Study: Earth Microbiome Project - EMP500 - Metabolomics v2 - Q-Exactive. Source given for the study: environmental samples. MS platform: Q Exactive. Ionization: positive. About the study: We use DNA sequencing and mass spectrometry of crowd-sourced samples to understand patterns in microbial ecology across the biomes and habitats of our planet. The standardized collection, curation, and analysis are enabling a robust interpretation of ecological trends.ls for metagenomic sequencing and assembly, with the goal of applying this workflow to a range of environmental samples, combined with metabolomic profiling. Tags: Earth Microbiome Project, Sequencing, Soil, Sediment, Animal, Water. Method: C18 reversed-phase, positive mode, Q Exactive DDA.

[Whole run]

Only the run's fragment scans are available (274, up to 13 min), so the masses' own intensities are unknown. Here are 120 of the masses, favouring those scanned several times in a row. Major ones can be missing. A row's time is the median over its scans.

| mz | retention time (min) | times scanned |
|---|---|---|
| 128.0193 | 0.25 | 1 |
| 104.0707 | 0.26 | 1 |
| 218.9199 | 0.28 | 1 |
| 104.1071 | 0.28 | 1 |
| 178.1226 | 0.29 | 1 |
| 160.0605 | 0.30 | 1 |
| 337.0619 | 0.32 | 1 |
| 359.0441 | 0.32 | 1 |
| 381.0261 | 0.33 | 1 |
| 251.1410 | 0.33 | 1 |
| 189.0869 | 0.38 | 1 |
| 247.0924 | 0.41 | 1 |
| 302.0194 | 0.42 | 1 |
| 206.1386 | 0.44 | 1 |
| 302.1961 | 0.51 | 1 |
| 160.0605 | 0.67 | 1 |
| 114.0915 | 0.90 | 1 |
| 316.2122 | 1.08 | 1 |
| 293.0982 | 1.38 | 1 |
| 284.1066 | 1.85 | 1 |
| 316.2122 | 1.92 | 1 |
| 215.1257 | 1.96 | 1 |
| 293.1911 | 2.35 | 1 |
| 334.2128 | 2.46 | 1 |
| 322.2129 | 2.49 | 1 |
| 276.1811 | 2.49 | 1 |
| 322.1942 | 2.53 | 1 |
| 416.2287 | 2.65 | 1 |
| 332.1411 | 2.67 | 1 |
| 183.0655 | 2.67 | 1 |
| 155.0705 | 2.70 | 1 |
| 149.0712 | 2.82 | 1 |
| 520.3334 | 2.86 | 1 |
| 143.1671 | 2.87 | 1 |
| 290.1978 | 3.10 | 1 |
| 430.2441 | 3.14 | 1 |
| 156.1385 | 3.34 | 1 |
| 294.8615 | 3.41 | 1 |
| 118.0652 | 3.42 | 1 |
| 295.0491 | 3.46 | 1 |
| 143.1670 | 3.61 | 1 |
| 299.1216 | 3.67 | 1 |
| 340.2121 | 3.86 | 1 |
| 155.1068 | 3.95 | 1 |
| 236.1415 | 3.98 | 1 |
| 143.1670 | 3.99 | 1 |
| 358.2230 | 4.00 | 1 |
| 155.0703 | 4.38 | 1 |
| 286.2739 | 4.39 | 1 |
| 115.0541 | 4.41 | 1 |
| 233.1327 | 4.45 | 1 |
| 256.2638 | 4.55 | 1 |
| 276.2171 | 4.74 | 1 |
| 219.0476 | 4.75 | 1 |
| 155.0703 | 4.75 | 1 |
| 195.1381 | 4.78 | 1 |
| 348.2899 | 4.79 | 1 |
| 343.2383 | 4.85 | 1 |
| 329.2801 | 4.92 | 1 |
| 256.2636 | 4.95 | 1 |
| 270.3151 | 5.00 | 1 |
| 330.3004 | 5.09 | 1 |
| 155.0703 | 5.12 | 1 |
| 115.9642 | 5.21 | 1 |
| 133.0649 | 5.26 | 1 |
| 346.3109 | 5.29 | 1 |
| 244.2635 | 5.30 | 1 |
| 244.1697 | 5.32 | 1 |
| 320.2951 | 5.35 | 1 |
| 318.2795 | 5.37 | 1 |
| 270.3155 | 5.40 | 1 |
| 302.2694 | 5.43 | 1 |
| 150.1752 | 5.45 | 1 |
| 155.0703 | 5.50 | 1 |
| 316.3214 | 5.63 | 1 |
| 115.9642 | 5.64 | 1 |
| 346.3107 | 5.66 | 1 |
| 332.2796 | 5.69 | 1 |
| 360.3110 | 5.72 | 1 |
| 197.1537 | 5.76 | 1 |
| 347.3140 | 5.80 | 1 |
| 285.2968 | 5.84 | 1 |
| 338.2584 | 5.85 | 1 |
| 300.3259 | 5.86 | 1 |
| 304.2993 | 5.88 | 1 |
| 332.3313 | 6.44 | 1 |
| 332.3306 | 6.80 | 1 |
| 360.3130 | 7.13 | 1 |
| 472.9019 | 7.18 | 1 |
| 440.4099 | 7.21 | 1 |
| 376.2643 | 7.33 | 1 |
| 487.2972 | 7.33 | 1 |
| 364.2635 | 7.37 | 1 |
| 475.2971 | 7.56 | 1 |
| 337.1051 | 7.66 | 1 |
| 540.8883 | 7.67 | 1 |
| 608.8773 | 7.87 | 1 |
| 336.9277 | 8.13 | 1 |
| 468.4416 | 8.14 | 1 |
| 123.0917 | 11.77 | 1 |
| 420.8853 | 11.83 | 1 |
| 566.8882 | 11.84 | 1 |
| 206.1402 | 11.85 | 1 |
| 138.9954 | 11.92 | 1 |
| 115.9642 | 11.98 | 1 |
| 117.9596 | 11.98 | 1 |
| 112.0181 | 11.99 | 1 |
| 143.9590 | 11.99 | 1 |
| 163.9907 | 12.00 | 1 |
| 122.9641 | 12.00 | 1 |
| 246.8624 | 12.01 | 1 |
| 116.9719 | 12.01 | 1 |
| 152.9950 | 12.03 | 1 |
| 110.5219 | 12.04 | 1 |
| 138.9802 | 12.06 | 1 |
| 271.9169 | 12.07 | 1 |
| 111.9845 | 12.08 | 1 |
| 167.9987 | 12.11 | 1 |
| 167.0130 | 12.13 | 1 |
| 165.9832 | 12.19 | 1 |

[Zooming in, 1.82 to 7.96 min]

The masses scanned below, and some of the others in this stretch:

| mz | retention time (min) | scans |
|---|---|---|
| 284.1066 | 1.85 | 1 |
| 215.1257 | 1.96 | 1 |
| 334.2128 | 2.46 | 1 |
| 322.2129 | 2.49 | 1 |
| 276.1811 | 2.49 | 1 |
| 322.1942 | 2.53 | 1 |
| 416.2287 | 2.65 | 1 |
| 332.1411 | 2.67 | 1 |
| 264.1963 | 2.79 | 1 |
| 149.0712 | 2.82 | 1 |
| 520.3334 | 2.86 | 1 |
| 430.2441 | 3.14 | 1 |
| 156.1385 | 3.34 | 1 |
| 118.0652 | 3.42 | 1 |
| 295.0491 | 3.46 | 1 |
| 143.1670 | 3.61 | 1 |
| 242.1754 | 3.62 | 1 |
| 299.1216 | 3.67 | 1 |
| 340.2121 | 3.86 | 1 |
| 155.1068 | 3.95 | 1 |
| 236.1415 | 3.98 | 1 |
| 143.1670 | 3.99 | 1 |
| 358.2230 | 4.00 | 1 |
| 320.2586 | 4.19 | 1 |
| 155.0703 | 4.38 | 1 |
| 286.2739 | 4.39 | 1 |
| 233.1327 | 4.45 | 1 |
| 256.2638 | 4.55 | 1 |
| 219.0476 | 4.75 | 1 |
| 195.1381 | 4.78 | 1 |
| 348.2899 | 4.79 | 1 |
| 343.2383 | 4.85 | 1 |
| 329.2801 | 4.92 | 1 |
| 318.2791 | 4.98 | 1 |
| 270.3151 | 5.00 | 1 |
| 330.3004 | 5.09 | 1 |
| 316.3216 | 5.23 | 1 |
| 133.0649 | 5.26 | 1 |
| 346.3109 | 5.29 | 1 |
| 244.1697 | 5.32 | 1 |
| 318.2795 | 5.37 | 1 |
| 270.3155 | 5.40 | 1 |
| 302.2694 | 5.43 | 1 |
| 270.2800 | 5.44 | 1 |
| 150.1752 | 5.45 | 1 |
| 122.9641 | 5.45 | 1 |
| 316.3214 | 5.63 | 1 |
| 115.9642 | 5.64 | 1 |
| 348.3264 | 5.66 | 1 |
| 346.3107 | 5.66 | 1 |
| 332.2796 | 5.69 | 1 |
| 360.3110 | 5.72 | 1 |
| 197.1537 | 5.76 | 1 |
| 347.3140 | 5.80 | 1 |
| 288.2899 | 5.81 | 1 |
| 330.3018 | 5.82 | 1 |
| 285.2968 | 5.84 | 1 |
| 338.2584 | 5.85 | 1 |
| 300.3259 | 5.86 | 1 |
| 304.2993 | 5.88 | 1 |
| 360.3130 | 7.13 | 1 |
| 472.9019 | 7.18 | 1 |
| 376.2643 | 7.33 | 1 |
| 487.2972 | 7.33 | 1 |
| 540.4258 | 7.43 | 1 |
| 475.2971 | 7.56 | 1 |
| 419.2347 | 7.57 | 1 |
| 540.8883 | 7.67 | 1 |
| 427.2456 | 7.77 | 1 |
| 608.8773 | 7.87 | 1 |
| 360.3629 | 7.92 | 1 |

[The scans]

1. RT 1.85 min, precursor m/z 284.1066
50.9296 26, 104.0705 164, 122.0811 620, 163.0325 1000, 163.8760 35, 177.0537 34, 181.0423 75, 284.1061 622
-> C12H18N3O3S+; most likely C12H17N3O3S as [M+H]+. No structure assigned. This ion alone may not settle the call.
Fragment ions: 104.0705 = C4H10NO2+ loss of C8H8N2OS; 122.0811 = C4H12NO3+ loss of C8H6N2S; 163.0325 = C8H7N2S+ loss of C4H11NO3; 181.0423 = C8H9N2OS+ loss of C4H9NO2; 284.1061 = C12H18N3O3S+ precursor

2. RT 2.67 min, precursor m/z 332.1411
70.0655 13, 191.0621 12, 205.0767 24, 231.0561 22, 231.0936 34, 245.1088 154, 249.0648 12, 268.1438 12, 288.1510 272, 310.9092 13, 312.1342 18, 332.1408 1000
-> C17H19FN3O3+; most likely C17H18FN3O3 as [M+H]+. No structure assigned.
Fragment ions: 70.0655 = C4H8N+; 191.0621 = C10H8FN2O+ loss of C7H11NO2; 231.0561 = C12H8FN2O2+ loss of C5H11NO; 231.0936 = C13H12FN2O+ loss of C4H7NO2; 245.1088 = C14H14FN2O+ loss of C3H5NO2; 268.1438 = C16H18N3O+ loss of CHFO2; 288.1510 = C16H19FN3O+ loss of CO2; 312.1342 = C17H18N3O3+ loss of HF; 332.1408 = C17H19FN3O3+ precursor

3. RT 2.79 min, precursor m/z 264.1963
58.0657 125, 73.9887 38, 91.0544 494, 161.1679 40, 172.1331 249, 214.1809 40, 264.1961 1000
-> C16H26NO2+; most likely C16H26NO2 as [M]+. No structure assigned.
Fragment ions: 58.0657 = C3H8N+; 91.0544 = C7H7+ loss of C9H19NO2; 172.1331 = C9H18NO2+ loss of C7H8; 214.1809 = C12H24NO2+ loss of C4H2; 264.1961 = C16H26NO2+ precursor
Chance of each structure for C16H26NO2 [M]+: C[N+](C)(CCCCCCC(=O)O)Cc1ccccc1 (in silico): 18%; something else: 82%

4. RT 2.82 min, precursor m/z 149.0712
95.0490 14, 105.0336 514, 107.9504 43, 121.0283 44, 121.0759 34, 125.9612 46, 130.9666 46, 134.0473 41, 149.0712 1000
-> C8H9N2O+; most likely C8H8N2O as [M+H]+. No structure assigned.
Fragment ions: 105.0336 = C7H5O+ loss of CH4N2; 121.0759 = C7H9N2+ loss of CO; 149.0712 = C8H9N2O+ precursor
Chance of each structure for C8H8N2O [M+H]+: 5-methyl-1,3-dihydrobenzimidazol-2-one, Cc1ccc2[nH]c(=O)[nH]c2c1: 28%; 4-methyl-1,3-dihydrobenzimidazol-2-one, Cc1cccc2[nH]c(=O)[nH]c12: 5%; something else: 67%

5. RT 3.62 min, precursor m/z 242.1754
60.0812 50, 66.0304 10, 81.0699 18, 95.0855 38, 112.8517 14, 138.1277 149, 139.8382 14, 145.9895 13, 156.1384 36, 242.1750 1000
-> Composition C13H24NO3+; not identified further.
Fragment ions: 60.0812 = C3H10N+ loss of C10H14O3; 81.0699 = C6H9+ loss of C7H15NO3; 95.0855 = C7H11+ loss of C6H13NO3; 138.1277 = C9H16N+ loss of C4H8O3; 156.1384 = C9H18NO+ loss of C4H6O2; 242.1750 = C13H24NO3+ precursor
Chance of each structure: CC(C)(O)C(=O)OC1CC2CCC(C1)[N+]2(C)C as [M]+ (in silico): 10%; CC(O)CC(=O)OC12CCCC(C(C)C1)N2C as [M+H]+: 3%; something else: 87%

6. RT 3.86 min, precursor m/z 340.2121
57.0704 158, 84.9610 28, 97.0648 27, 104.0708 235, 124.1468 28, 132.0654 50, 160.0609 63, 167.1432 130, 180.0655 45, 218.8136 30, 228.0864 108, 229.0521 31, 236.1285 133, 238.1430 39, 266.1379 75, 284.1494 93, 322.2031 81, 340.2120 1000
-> C18H30NO5+; most likely C18H29NO5 as [M+H]+. No structure assigned.
Fragment ions: 57.0704 = C4H9+; 97.0648 = C6H9O+; 104.0708 = C4H10NO2+; 132.0654 = C5H10NO3+; 160.0609 = C6H10NO4+ loss of C12H20O; 167.1432 = C11H19O+ loss of C7H11NO4; 180.0655 = C9H10NO3+ loss of C9H20O2; 228.0864 = C10H14NO5+ loss of C8H16; 236.1285 = C13H18NO3+ loss of C5H12O2; 238.1430 = C13H20NO3+ loss of C5H10O2; 284.1494 = C14H22NO5+ loss of C4H8; 340.2120 = C18H30NO5+ precursor

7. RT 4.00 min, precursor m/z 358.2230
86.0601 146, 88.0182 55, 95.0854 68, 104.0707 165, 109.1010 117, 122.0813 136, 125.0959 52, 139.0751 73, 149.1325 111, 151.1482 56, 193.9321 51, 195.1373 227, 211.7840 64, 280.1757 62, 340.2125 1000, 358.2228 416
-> Composition C18H32NO6+; not identified further.
Fragment ions: 86.0601 = C4H8NO+; 95.0854 = C7H11+; 104.0707 = C4H10NO2+; 109.1010 = C8H13+; 122.0813 = C4H12NO3+; 125.0959 = C8H13O+; 139.0751 = C8H11O2+; 149.1325 = C11H17+; 151.1482 = C11H19+; 195.1373 = C12H19O2+ loss of C6H13NO4; 280.1757 = C12H26NO6+ loss of C6H6; 340.2125 = C18H30NO5+ loss of H2O; 358.2228 = C18H32NO6+ precursor

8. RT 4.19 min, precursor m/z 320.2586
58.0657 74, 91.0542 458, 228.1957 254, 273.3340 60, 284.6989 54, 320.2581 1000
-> C20H34NO2+; most likely C20H34NO2 as [M]+. No structure assigned.
Fragment ions: 58.0657 = C3H8N+; 91.0542 = C7H7+; 228.1957 = C13H26NO2+ loss of C7H8; 320.2581 = C20H34NO2+ precursor
Chance of each structure for C20H34NO2 [M]+: C[N+](C)(CCCCCCCCCCC(=O)O)Cc1ccccc1 (in silico): 17%; something else: 83%

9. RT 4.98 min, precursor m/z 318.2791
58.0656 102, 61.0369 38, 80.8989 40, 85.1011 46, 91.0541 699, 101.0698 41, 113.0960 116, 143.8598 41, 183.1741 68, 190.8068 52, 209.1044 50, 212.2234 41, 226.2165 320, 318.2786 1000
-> C21H36NO+; most likely C21H36NO as [M]+. No structure assigned.
Fragment ions: 58.0656 = C3H8N+; 85.1011 = C6H13+; 91.0541 = C7H7+; 113.0960 = C7H13O+; 183.1741 = C12H23O+ loss of C9H13N; 226.2165 = C14H28NO+ loss of C7H8; 318.2786 = C21H36NO+ precursor
Chance of each structure for C21H36NO [M]+: CCCCCCC(=O)CCCCC[N+](C)(C)Cc1ccccc1 (in silico): 18%; something else: 82%

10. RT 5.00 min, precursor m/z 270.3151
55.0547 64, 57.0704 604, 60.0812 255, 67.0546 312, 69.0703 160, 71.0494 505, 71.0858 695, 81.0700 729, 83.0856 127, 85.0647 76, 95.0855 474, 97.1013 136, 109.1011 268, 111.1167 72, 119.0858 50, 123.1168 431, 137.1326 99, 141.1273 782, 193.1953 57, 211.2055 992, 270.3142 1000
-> By mass alone: 71.0858 C5H11+, 69.0703 C5H9+, 67.0546 C5H7+, 60.0812 C3H10N+, 57.0704 C4H9+, 55.0547 C4H7+.

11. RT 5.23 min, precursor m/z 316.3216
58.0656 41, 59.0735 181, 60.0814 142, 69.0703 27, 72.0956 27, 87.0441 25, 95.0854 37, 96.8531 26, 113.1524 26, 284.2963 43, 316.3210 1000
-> Best ion formula, uncertain: C19H42NO2+.
Fragment ions: 58.0656 = C3H8N+; 60.0814 = C3H10N+; 69.0703 = C5H9+; 87.0441 = C4H7O2+; 95.0854 = C7H11+; 316.3210 = C19H42NO2+ precursor

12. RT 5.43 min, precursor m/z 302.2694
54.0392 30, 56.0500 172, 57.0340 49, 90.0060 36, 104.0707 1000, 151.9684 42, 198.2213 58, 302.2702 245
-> Best ion formula, uncertain: C17H36NO3+.
Fragment ions: 56.0500 = C3H6N+; 57.0340 = C3H5O+; 104.0707 = C4H10NO2+ loss of C13H26O; 198.2213 = C13H28N+ loss of C4H8O3; 302.2702 = C17H36NO3+ precursor
Chance of each structure for C17H35NO3 [M+H]+: [2-dodecyl-4-(hydroxymethyl)-1,3-oxazolidin-4-yl]methanol, CCCCCCCCCCCCC1NC(CO)(CO)CO1: 9%; CCCCOCCCNCC(O)COC1CCCCC1C: 3%; CCC(CC)C(O)CNCC(O)COC1CCCCC1C: 3%; something else: 85%

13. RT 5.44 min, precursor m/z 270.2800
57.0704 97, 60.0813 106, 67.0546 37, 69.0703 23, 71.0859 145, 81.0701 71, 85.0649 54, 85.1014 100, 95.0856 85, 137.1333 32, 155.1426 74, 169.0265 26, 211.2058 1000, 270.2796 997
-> Tentatively trimethyl(5-oxotetradecyl)azanium, CCCCCCCCCC(=O)CCCC[N+](C)(C)C (C17H36NO, [M]+).
Fragment ions: 57.0704 = C4H9+; 60.0813 = C3H10N+; 71.0859 = C5H11+ loss of C12H25NO; 81.0701 = C6H9+; 85.0649 = C5H9O+ loss of C12H27N; 85.1014 = C6H13+ loss of C11H23NO; 95.0856 = C7H11+; 155.1426 = C10H19O+ loss of C7H17N; 211.2058 = C14H27O+ loss of C3H9N; 270.2796 = C17H36NO+ precursor
Chance of each structure for C17H36NO [M]+: trimethyl(5-oxotetradecyl)azanium, CCCCCCCCCC(=O)CCCC[N+](C)(C)C: 55%; something else: 45%

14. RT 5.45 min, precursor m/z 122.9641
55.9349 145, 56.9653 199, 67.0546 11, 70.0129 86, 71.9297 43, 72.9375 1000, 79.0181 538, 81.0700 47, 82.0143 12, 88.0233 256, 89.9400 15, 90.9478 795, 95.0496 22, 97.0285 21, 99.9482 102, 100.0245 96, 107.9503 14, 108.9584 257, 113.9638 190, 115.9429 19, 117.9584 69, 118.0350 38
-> Likely inorganic or metal-containing ion.

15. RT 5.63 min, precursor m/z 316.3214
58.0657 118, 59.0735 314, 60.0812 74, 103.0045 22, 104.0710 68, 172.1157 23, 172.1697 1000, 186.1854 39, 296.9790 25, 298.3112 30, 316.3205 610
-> Composition C19H42NO2+; not identified further.
Fragment ions: 58.0657 = C3H8N+; 60.0812 = C3H10N+; 104.0710 = C4H10NO2+; 172.1697 = C10H22NO+ loss of C9H20O; 316.3205 = C19H42NO2+ precursor

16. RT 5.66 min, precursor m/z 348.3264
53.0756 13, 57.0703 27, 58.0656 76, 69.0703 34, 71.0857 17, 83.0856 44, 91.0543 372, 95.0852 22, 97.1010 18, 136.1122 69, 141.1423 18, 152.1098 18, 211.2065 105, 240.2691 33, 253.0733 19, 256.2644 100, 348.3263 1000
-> Composition C23H42NO+; not identified further.
Fragment ions: 57.0703 = C4H9+; 58.0656 = C3H8N+; 69.0703 = C5H9+; 71.0857 = C5H11+; 83.0856 = C6H11+; 91.0543 = C7H7+; 95.0852 = C7H11+; 97.1010 = C7H13+; 136.1122 = C9H14N+; 211.2065 = C14H27O+ loss of C9H15N; 240.2691 = C16H34N+ loss of C7H8O; 256.2644 = C16H34NO+ loss of C7H8; 348.3263 = C23H42NO+ precursor

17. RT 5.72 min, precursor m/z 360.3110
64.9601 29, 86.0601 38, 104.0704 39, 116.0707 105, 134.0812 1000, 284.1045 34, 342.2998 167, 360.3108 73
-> Composition C20H42NO4+; not identified further.
Fragment ions: 116.0707 = C5H10NO2+; 134.0812 = C5H12NO3+; 342.2998 = C20H40NO3+ loss of H2O; 360.3108 = C20H42NO4+ precursor

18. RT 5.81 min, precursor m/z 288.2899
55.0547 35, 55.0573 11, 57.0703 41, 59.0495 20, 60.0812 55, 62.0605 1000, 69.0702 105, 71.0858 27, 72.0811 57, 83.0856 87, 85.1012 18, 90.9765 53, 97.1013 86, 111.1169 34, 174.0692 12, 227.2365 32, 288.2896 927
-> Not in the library, but it fragments like Pentadecanoyl Ethanolamide (CCCCCCCCCCCCCCC(=O)NCCO) offset by +2.0157 = +H2. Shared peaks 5, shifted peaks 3. Formula C17H37NO2, [M+H]+. Most simply two more hydrogens (a reduced form), position undetermined. The formula is firmer than the structure.
Fragment ions: 55.0547 = C4H7+; 57.0703 = C4H9+; 62.0605 = C2H8NO+; 69.0702 = C5H9+; 71.0858 = C5H11+; 83.0856 = C6H11+; 85.1012 = C6H13+; 97.1013 = C7H13+; 111.1169 = C8H15+; 288.2896 = C17H38NO2+ precursor

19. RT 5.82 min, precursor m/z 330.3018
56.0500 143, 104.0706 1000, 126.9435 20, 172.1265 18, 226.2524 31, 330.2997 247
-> By mass alone: 104.0706 C4H10NO2+, 56.0500 C3H6N+.

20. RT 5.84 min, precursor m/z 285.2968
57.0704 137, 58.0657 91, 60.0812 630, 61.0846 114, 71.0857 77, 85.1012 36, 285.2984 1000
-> By mass alone: 85.1012 C6H13+, 71.0857 C5H11+, 60.0812 C3H10N+, 58.0657 C3H8N+, 57.0704 C4H9+.

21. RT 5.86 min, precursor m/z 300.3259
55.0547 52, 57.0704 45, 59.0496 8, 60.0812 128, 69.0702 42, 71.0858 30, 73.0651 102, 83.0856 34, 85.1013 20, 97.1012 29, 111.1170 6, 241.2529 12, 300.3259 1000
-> C19H42NO+; most likely C19H42NO as [M]+. No structure assigned.
Fragment ions: 55.0547 = C4H7+; 57.0704 = C4H9+; 59.0496 = C3H7O+; 60.0812 = C3H10N+; 69.0702 = C5H9+; 71.0858 = C5H11+; 73.0651 = C4H9O+; 83.0856 = C6H11+; 85.1013 = C6H13+; 97.1012 = C7H13+; 111.1170 = C8H15+; 241.2529 = C16H33O+ loss of C3H9N; 300.3259 = C19H42NO+ precursor

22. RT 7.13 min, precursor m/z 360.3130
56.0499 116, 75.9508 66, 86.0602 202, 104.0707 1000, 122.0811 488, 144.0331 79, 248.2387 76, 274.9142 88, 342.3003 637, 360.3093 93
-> By mass alone: 122.0811 C4H12NO3+, 104.0707 C4H10NO2+, 86.0602 C4H8NO+, 56.0499 C3H6N+.

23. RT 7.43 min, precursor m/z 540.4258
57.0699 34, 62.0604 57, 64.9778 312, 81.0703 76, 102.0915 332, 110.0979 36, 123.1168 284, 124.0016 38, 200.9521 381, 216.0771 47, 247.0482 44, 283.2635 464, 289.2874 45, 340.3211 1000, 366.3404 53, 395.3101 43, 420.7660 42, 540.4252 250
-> C31H58NO6+; most likely C31H57NO6 as [M+H]+. No structure assigned. Class: Fatty Acyls.
Fragment ions: 62.0604 = C2H8NO+; 81.0703 = C6H9+; 102.0915 = C5H12NO+; 123.1168 = C9H15+; 283.2635 = C18H35O2+; 340.3211 = C21H42NO2+; 540.4252 = C31H58NO6+ precursor
Chance of each structure for C31H57NO6 [M+H]+: CCCCCCCCCCCCCCCC(=O)OCCN1C(C)(C)CC(OC(=O)CCC(=O)O)CC1(C)C (in silico): 23%; something else: 77%

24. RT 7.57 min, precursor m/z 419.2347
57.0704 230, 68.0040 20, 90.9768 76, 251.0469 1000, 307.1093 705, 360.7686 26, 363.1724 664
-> Composition C24H36O4P+; not identified further. May be an in-source fragment.
Fragment ions: 57.0704 = C4H9+; 251.0469 = C12H12O4P+ loss of C12H24; 307.1093 = C16H20O4P+ loss of C8H16; 363.1724 = C20H28O4P+ loss of C4H8

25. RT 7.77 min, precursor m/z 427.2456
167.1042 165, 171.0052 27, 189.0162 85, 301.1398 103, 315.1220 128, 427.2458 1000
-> C24H36NaO5+; most likely C24H36O5 as [M+Na]+. No structure assigned.
Fragment ions: 167.1042 = C8H16NaO2+; 189.0162 = C8H6NaO4+; 427.2458 = C24H36NaO5+ precursor
Chance of each structure for C24H36O5 [M+Na]+: CCCCC(CC)COC(=O)c1ccccc1C(=O)OCC(CC)CCC(C)=O (in silico): 8%; 2-O-octanoyl 1-O-octyl benzene-1,2-dicarboxylate, CCCCCCCCOC(=O)c1ccccc1C(=O)OC(=O)CCCCCCC: 5%; something else: 87%

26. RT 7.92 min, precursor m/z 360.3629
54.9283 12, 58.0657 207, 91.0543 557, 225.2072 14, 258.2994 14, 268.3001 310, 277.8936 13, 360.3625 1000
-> [M]+ of C25H46N: Cetalkonium, CCCCCCCCCCCCCCCC[N+](C)(C)Cc1ccccc1, or an isomer much like it.
Fragment ions: 58.0657 = C3H8N+; 91.0543 = C7H7+; 268.3001 = C18H38N+ loss of C7H8; 360.3625 = C25H46N+ precursor

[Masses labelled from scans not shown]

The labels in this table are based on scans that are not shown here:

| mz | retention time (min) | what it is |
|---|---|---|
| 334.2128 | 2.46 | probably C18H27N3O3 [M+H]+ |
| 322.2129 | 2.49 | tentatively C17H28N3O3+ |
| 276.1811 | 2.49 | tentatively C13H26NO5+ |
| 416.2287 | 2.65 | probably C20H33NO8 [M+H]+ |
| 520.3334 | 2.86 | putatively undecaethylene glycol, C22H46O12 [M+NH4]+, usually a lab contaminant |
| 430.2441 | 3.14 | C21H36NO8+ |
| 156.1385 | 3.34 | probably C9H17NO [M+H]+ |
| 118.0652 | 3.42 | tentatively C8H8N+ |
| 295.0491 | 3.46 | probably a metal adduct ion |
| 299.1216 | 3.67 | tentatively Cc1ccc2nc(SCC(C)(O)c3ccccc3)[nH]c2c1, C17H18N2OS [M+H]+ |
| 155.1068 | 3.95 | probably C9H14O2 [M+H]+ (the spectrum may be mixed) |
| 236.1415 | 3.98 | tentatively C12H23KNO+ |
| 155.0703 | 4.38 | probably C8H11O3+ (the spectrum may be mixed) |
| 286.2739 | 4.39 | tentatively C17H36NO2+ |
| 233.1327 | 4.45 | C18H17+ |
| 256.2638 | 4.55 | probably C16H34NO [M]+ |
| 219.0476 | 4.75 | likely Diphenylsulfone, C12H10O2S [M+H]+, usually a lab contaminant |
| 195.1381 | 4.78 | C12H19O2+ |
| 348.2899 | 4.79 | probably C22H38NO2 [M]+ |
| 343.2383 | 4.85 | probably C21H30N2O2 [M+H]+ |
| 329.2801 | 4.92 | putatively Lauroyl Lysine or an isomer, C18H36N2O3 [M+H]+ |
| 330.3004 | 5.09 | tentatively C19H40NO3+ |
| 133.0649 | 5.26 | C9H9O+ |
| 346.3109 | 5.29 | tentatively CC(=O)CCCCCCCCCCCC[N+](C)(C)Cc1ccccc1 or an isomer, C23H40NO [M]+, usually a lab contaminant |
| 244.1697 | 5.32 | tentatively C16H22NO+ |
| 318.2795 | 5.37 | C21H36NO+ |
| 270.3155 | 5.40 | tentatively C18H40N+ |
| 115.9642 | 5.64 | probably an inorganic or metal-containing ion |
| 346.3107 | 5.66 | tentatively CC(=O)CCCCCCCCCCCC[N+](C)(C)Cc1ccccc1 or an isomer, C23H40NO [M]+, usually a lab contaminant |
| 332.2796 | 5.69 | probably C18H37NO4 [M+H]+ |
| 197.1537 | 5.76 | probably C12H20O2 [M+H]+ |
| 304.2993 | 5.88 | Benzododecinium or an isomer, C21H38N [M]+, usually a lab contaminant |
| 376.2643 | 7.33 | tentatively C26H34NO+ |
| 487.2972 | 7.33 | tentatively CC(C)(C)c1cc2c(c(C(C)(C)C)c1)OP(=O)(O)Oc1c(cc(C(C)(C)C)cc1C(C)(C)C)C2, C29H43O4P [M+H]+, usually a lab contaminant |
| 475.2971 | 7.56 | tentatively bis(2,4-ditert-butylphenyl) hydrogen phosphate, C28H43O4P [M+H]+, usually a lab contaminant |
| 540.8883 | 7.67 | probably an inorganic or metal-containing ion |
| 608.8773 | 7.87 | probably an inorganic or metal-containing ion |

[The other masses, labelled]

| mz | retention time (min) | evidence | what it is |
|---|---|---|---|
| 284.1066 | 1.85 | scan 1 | probably C12H17N3O3S [M+H]+ |
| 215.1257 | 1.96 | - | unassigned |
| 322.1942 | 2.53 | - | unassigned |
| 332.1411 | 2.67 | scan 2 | probably C17H18FN3O3 [M+H]+ |
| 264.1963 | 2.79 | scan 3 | probably C16H26NO2 [M]+ |
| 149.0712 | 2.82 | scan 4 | probably C8H8N2O [M+H]+ |
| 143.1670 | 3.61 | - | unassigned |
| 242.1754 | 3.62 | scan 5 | C13H24NO3+ |
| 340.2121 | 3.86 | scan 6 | probably C18H29NO5 [M+H]+ |
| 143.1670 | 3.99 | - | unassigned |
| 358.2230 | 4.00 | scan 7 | C18H32NO6+ |
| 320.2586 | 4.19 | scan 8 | probably C20H34NO2 [M]+ |
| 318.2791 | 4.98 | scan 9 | probably C21H36NO [M]+ |
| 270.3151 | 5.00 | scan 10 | unassigned |
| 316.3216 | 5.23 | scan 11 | tentatively C19H42NO2+ |
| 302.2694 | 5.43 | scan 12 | tentatively C17H36NO3+ |
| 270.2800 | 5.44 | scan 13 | tentatively trimethyl(5-oxotetradecyl)azanium, C17H36NO [M]+, usually a lab contaminant |
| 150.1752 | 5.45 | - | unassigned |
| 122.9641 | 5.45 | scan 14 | probably an inorganic or metal-containing ion |
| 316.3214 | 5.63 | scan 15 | C19H42NO2+ |
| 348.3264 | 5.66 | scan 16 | C23H42NO+ |
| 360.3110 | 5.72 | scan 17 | C20H42NO4+ |
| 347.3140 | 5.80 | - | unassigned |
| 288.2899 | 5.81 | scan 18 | probably C17H37NO2 [M+H]+ |
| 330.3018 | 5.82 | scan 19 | unassigned |
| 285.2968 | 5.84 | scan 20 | unassigned |
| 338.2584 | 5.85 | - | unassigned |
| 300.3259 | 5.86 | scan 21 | probably C19H42NO [M]+ |
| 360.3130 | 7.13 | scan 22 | unassigned |
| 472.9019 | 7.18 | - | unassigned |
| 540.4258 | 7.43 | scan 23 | probably C31H57NO6 [M+H]+ |
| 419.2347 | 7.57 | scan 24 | C24H36O4P+ |
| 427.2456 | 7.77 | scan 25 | probably C24H36O5 [M+Na]+ |
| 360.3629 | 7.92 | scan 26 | Cetalkonium or an isomer, C25H46N [M]+, usually a lab contaminant |